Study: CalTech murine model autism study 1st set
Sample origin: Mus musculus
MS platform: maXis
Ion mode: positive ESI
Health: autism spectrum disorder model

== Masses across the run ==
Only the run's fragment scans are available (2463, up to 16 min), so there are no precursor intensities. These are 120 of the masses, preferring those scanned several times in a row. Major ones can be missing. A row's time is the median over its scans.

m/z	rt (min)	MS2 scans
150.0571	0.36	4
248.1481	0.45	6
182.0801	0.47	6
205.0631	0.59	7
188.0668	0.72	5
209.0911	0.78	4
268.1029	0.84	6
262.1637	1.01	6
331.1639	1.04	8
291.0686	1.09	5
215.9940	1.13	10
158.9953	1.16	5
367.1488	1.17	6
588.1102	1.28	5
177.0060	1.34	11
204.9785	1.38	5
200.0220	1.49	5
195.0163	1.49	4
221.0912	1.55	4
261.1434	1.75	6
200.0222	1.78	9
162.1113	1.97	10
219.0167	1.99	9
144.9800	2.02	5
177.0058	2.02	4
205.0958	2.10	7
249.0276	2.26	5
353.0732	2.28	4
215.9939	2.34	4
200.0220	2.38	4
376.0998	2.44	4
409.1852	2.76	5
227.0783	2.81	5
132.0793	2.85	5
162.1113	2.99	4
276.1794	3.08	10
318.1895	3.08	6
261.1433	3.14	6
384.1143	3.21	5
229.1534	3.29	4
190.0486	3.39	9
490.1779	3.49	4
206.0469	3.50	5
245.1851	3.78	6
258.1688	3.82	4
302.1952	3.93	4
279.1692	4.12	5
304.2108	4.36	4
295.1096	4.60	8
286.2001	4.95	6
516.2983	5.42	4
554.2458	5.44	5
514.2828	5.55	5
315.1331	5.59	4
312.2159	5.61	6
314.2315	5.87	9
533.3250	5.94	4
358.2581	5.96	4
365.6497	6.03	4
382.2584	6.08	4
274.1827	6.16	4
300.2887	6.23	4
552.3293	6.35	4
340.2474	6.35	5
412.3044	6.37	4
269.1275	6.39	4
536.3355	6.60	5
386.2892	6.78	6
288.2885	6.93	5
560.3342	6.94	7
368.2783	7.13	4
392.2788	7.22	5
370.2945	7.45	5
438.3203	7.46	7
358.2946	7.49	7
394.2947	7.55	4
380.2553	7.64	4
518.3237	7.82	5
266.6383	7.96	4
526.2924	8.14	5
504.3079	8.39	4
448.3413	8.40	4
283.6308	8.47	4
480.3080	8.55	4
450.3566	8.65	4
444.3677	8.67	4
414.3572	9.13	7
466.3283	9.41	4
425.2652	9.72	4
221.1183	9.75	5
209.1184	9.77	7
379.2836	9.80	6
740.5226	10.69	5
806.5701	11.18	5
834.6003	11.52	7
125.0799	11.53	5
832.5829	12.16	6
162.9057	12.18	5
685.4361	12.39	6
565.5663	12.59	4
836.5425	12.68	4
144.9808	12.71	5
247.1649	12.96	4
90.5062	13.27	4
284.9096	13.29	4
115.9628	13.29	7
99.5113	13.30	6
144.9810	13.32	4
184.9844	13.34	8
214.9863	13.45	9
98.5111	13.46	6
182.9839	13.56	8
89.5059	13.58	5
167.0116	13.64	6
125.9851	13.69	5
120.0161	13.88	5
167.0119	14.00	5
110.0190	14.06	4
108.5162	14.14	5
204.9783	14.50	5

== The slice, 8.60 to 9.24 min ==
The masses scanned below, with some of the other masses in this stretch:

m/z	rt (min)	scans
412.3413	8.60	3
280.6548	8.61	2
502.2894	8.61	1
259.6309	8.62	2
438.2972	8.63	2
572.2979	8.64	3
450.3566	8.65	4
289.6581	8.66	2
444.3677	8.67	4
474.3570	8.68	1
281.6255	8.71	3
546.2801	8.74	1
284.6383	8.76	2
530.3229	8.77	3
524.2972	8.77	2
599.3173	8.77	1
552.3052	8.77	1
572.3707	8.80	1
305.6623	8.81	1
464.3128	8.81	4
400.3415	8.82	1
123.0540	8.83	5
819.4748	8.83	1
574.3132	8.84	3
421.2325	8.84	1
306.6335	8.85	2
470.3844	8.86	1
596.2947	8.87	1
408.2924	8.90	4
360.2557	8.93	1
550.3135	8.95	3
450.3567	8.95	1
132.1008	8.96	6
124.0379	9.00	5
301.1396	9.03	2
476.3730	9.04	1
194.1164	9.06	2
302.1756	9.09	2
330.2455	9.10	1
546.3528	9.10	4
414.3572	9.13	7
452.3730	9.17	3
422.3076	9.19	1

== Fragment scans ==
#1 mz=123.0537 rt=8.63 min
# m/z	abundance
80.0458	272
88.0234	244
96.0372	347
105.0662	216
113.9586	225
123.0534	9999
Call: The ion is C6H7N2O+. A better scan would help confirm this.

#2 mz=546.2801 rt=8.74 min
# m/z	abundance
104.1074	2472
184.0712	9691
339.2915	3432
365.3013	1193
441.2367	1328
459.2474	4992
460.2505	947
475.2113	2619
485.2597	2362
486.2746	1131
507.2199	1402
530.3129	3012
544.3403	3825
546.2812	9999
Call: Best ion formula, uncertain: C24H46NNaO9P+. A better scan would help confirm this.
Peak assignments: 546.2812 C24H46NNaO9P+ precursor | 485.2597 C23H43NaO7P+ loss of CH3NO2 | 104.1074 C5H14NO+

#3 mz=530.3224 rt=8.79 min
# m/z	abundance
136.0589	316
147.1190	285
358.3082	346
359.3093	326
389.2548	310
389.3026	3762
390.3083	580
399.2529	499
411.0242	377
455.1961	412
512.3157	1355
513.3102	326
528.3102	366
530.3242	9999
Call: The ion is C27H49NO7P+.
Peak assignments: 530.3242 C27H49NO7P+ precursor | 399.2529 C25H35O4+ | 389.3026 C25H41O3+ | 358.3082 C24H40NO+ | 136.0589 C4H10NO4+

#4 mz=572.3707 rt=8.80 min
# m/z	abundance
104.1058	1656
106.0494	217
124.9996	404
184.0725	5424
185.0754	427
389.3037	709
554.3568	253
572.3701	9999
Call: LPC 22:4, C30H54NO7P, [M+H]+; lysophosphatidylcholine by its class-specific fragments. Double-bond position and branching are not determined.
Peak assignments: 572.3701 C30H55NO7P+ precursor | 554.3568 C30H53NO6P+ loss of H2O | 389.3037 C25H41O3+ | 184.0725 C5H15NO4P+ | 124.9996 C2H6O4P+ | 106.0494 C3H8NO3+ | 104.1058 C5H14NO+

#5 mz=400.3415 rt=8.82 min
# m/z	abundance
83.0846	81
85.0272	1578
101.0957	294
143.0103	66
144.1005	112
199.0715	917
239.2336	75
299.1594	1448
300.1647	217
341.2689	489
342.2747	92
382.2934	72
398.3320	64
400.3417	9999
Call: CAR 16:0, C23H45NO4, [M+H]+; acylcarnitine by its class-specific fragments.
Peak assignments: 400.3417 C23H46NO4+ precursor | 341.2689 C20H37O4+ loss of C3H9N | 239.2336 C16H31O+ | 144.1005 C7H14NO2+ | 101.0957 C6H13O+ | 85.0272 C4H5O2+ | 83.0846 C6H11+

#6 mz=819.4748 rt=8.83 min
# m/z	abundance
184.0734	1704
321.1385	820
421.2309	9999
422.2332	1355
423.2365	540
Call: The ion is C36H78NaO14P2+.

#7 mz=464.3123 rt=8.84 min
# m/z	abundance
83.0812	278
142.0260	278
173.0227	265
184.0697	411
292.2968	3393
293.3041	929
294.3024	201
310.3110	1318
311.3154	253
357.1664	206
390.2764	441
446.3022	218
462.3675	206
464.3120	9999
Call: C23H47NO6P+; most likely C23H46NO6P as [M+H]+. No structure assigned. Likely class: Glycerophospholipids.
Structure candidates for C23H46NO6P [M+H]+, most likely first: CCCCCC=CCC=CCCCCCCCCNCCOP(=O)(O)OCC(O)CO (in silico) 14% | something else 86%
Peak assignments: 464.3120 C23H47NO6P+ precursor | 446.3022 C23H45NO5P+ loss of H2O | 390.2764 C20H41NO4P+ loss of C3H6O2 | 292.2968 C20H38N+ | 142.0260 C2H9NO4P+

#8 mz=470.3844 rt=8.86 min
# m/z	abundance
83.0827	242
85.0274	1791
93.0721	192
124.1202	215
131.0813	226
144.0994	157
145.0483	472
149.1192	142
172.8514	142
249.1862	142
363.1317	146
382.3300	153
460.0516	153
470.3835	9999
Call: Fragments are those of a acylcarnitine. Mass fits CAR 20:1;O, C27H51NO5, as [M+H]+.
Peak assignments: 470.3835 C27H52NO5+ precursor | 382.3300 C23H44NO3+ loss of C4H8O2 | 145.0483 C6H9O4+ | 144.0994 C7H14NO2+ | 85.0274 C4H5O2+

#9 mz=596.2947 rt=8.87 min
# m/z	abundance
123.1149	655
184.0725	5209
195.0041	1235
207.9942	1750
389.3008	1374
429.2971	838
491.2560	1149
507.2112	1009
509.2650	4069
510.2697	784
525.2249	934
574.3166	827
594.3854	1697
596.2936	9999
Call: The ion is C28H48NNaO9P+. Likely class: Glycerophospholipids. Another ion of the same compound would help confirm this.

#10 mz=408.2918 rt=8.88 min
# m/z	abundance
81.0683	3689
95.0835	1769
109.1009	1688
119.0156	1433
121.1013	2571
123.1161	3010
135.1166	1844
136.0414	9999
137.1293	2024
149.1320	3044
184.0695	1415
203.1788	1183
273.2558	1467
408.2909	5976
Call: C24H42NO2S+; most likely C24H41NO2S as [M+H]+. No structure assigned.
Structure candidates for C24H41NO2S [M+H]+, most likely first: COC(=O)C(N)CSCC=C(C)CCC=C(C)CCC=C(C)CCC=C(C)C 33% | COC(=O)C(CS)NCC=C(C)CCC=C(C)CCC=C(C)CCC=C(C)C 5% | COC(=O)C(N)CSC(C=C(C)CCC=C(C)C)CC=C(C)CCC=C(C)C 3% | something else 59%
Peak assignments: 408.2909 C24H42NO2S+ precursor | 273.2558 C20H33+ | 203.1788 C15H23+ | 149.1320 C11H17+ | 136.0414 C4H10NO2S+ | 135.1166 C10H15+ | 123.1161 C9H15+ | 121.1013 C9H13+ | 119.0156 C4H7O2S+ | 109.1009 C8H13+ | 95.0835 C7H11+ | 81.0683 C6H9+

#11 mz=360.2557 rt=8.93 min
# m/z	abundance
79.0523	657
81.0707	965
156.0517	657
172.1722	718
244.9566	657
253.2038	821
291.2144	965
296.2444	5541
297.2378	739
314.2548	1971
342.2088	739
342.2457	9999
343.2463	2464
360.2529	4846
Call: Best ion formula, uncertain: C19H38NO3S+.
Peak assignments: 360.2529 C19H38NO3S+ precursor | 342.2457 C19H36NO2S+ loss of H2O | 297.2378 C18H33O3+ loss of CH5NS | 81.0707 C6H9+ | 79.0523 C6H7+

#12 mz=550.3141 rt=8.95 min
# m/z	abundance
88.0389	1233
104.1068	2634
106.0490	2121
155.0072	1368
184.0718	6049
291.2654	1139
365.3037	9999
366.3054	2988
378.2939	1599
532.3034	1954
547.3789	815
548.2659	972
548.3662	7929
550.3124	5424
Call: Tentatively the lipid LPS 20:2 (C26H48NO9P, [M+H]+).
Peak assignments: 550.3124 C26H49NO9P+ precursor | 532.3034 C26H47NO8P+ loss of H2O | 365.3037 C23H41O3+ | 291.2654 C20H35O+ | 184.0718 C5H15NO4P+ | 106.0490 C3H8NO3+ | 104.1068 C5H14NO+ | 88.0389 C3H6NO2+

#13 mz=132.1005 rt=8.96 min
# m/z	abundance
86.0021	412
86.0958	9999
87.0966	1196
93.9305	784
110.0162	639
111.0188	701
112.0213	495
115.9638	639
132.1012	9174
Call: C6H14NO2+; most likely C6H13NO2 as [M+H]+. No structure assigned. A better scan would help confirm this.
Structure candidates for C6H13NO2 [M+H]+, most likely first: Leucine, CC(C)CC(N)C(=O)O 41% | Isoleucine, CCC(C)C(N)C(=O)O 8% | something else 51%
Peak assignments: 132.1012 C6H14NO2+ precursor | 86.0958 C5H12N+ loss of CH2O2

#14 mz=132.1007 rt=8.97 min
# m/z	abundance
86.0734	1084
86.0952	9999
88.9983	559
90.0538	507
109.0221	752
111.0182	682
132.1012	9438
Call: [M+H]+ of C6H13NO2; a weak lead is Leucine, CC(C)CC(N)C(=O)O or something close to it. Likely class: Carboxylic acids and derivatives.
Peak assignments: 132.1012 C6H14NO2+ precursor | 90.0538 C3H8NO2+ loss of C3H6 | 86.0952 C5H12N+ loss of CH2O2

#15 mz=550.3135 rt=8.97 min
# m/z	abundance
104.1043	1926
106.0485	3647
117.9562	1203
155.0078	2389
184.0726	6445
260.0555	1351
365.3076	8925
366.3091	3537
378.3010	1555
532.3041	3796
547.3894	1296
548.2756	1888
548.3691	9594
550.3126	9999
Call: The ion is C26H49NO9P+. Likely class: Glycerophospholipids.
Peak assignments: 550.3126 C26H49NO9P+ precursor | 532.3041 C26H47NO8P+ loss of H2O | 260.0555 C13H10NO5+ | 155.0078 C3H8O5P+ | 106.0485 C3H8NO3+

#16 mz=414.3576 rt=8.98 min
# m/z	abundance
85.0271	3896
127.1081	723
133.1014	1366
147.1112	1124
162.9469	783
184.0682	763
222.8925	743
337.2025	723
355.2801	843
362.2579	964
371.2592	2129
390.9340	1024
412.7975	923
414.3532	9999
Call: Best ion formula, uncertain: C24H48NO4+. A better scan would help confirm this.

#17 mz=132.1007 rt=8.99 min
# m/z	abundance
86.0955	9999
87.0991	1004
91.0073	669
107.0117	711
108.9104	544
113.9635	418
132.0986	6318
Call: Tentative formulas, best first: C6H14NO2+ 0.29. Losses from the precursor: CH2O2 to 86.0955. By mass alone: 86.0955 C5H12N+. Possible markers: 86.0955 (leucine or isoleucine immonium).

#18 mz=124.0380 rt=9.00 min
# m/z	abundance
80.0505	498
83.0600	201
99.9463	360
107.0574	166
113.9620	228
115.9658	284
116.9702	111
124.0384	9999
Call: The ion is C6H6NO2+. A better scan would help confirm this.

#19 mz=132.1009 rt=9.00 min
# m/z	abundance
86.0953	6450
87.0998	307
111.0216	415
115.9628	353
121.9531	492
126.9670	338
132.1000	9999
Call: [M+H]+ of C6H13NO2; a weak lead is Leucine, CC(C)CC(N)C(=O)O or something close to it. Likely class: Carboxylic acids and derivatives. A better scan would help confirm this.
Peak assignments: 132.1000 C6H14NO2+ precursor | 86.0953 C5H12N+ loss of CH2O2

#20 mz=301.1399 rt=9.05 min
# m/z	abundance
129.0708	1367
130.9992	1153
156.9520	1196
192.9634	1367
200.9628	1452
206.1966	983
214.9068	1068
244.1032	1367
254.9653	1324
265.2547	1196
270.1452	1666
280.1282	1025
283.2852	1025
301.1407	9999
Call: The ion is C16H22NaO4+. Another ion of the same compound would help confirm this.

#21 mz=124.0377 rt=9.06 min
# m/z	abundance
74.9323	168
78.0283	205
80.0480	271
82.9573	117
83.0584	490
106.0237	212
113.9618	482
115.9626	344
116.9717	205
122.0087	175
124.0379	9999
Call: Best ion formula, uncertain: C6H6NO2+. A better scan would help confirm this.

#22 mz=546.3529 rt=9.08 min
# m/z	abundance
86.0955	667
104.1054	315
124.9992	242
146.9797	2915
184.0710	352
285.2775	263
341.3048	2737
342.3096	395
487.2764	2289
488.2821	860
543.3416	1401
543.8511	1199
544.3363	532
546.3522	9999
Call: Tentatively the lipid LPC 18:0 (C26H54NO7P, [M+Na]+).
Peak assignments: 546.3522 C26H54NNaO7P+ precursor | 487.2764 C23H45NaO7P+ loss of C3H9N | 285.2775 C18H37O2+ | 146.9797 C2H5NaO4P+ | 104.1054 C5H14NO+ | 86.0955 C5H12N+

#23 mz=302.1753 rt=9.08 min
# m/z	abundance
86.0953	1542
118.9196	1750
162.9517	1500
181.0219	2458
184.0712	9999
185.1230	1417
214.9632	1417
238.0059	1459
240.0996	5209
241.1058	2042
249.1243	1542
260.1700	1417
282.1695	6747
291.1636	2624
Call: Losses from the precursor: HF to 282.1695. By mass alone: 86.0953 C5H12N+.

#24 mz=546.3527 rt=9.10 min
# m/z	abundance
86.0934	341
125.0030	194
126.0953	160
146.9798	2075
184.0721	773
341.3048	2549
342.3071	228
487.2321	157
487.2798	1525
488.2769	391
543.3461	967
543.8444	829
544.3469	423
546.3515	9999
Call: Tentatively the lipid LPC 18:0 (C26H54NO7P, [M+Na]+).
Peak assignments: 487.2798 C23H45NaO7P+ loss of C3H9N | 146.9798 C2H5NaO4P+

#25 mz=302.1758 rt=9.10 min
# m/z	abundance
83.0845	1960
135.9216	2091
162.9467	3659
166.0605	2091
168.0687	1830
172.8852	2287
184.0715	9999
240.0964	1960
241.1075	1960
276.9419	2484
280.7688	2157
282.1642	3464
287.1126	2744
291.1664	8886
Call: By mass alone: 83.0845 C6H11+.

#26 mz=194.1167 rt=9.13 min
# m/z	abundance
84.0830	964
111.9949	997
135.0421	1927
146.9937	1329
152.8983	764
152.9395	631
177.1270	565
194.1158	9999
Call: Best ion formula, uncertain: C11H16NO2+.

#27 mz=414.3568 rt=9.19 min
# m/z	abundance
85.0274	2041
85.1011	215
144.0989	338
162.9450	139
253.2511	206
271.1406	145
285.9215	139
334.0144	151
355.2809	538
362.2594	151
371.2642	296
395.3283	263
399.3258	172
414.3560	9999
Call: Best ion formula, uncertain: C24H48NO4+.
Peak assignments: 414.3560 C24H48NO4+ precursor | 355.2809 C21H39O4+ loss of C3H9N | 253.2511 C17H33O+ | 85.1011 C6H13+ | 85.0274 C4H5O2+

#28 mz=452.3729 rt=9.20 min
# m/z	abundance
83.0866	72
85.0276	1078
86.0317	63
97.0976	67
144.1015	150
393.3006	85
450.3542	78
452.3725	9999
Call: Lipid: CAR 20:2 (C27H49NO4, [M+H]+).
Peak assignments: 452.3725 C27H50NO4+ precursor | 393.3006 C24H41O4+ loss of C3H9N | 144.1015 C7H14NO2+ | 85.0276 C4H5O2+

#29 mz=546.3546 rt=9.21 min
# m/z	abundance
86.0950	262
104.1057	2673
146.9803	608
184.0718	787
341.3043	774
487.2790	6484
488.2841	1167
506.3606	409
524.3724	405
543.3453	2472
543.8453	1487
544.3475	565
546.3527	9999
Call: Probably LPC 18:0, C26H54NO7P, as [M+Na]+.
Peak assignments: 546.3527 C26H54NNaO7P+ precursor | 506.3606 C26H53NO6P+ loss of HNaO | 487.2790 C23H45NaO7P+ loss of C3H9N | 341.3043 C21H41O3+ | 146.9803 C2H5NaO4P+ | 104.1057 C5H14NO+ | 86.0950 C5H12N+

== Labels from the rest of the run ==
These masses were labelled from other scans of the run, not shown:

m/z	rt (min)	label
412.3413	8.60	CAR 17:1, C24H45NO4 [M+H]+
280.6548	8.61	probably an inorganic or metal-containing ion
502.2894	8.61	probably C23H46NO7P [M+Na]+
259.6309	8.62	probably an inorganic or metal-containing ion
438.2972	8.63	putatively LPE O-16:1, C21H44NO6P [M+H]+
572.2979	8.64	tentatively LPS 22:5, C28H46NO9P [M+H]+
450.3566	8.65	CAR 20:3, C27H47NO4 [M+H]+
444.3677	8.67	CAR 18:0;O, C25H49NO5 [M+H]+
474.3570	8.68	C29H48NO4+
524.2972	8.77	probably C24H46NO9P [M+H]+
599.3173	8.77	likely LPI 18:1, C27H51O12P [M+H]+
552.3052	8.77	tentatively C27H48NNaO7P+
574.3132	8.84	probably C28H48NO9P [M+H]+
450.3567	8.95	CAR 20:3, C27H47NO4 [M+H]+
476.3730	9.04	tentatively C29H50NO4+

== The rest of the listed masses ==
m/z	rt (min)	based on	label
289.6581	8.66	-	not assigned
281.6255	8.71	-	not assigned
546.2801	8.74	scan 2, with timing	probably [M+Na]+ of the molecule that gives 524.2972 (C24H46NO9P)
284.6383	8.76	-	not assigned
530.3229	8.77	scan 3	C27H49NO7P+
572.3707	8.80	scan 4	LPC 22:4, C30H54NO7P [M+H]+
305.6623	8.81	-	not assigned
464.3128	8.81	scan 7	probably C23H46NO6P [M+H]+
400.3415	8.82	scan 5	CAR 16:0, C23H45NO4 [M+H]+
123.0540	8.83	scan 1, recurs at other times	probably C6H7N2O+ (perhaps background, or a peak's tail)
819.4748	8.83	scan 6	C36H78NaO14P2+
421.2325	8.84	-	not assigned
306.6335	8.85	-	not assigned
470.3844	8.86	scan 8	CAR 20:1;O, C27H51NO5 [M+H]+
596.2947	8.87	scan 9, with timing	probably [M+Na]+ of the molecule that gives 574.3132 (C28H48NO9P)
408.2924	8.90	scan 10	probably C24H41NO2S [M+H]+
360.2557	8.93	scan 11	tentatively C19H38NO3S+
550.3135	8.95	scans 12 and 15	tentatively LPS 20:2, C26H48NO9P [M+H]+
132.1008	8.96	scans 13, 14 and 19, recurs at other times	tentatively Leucine or an isomer, C6H13NO2 [M+H]+ (perhaps background, or a peak's tail)
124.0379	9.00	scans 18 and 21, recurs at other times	probably C6H6NO2+ (perhaps background, or a peak's tail)
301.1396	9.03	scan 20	probably C16H22NaO4+
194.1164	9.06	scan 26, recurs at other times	tentatively C11H16NO2+ (perhaps background, or a peak's tail)
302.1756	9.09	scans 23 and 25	not assigned
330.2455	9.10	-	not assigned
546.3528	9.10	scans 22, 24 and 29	likely LPC 18:0, C26H54NO7P [M+Na]+
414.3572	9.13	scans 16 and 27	tentatively C24H48NO4+
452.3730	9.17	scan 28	CAR 20:2, C27H49NO4 [M+H]+
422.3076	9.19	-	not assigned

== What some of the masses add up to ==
- At 8.77 min, 2 masses probably come from one molecule, C24H46NO9P: 524.2972 [M+H]+ and 546.2801 [M+Na]+.
- At 8.84 min, 2 masses probably come from one molecule, C28H48NO9P: 574.3132 [M+H]+ and 596.2947 [M+Na]+.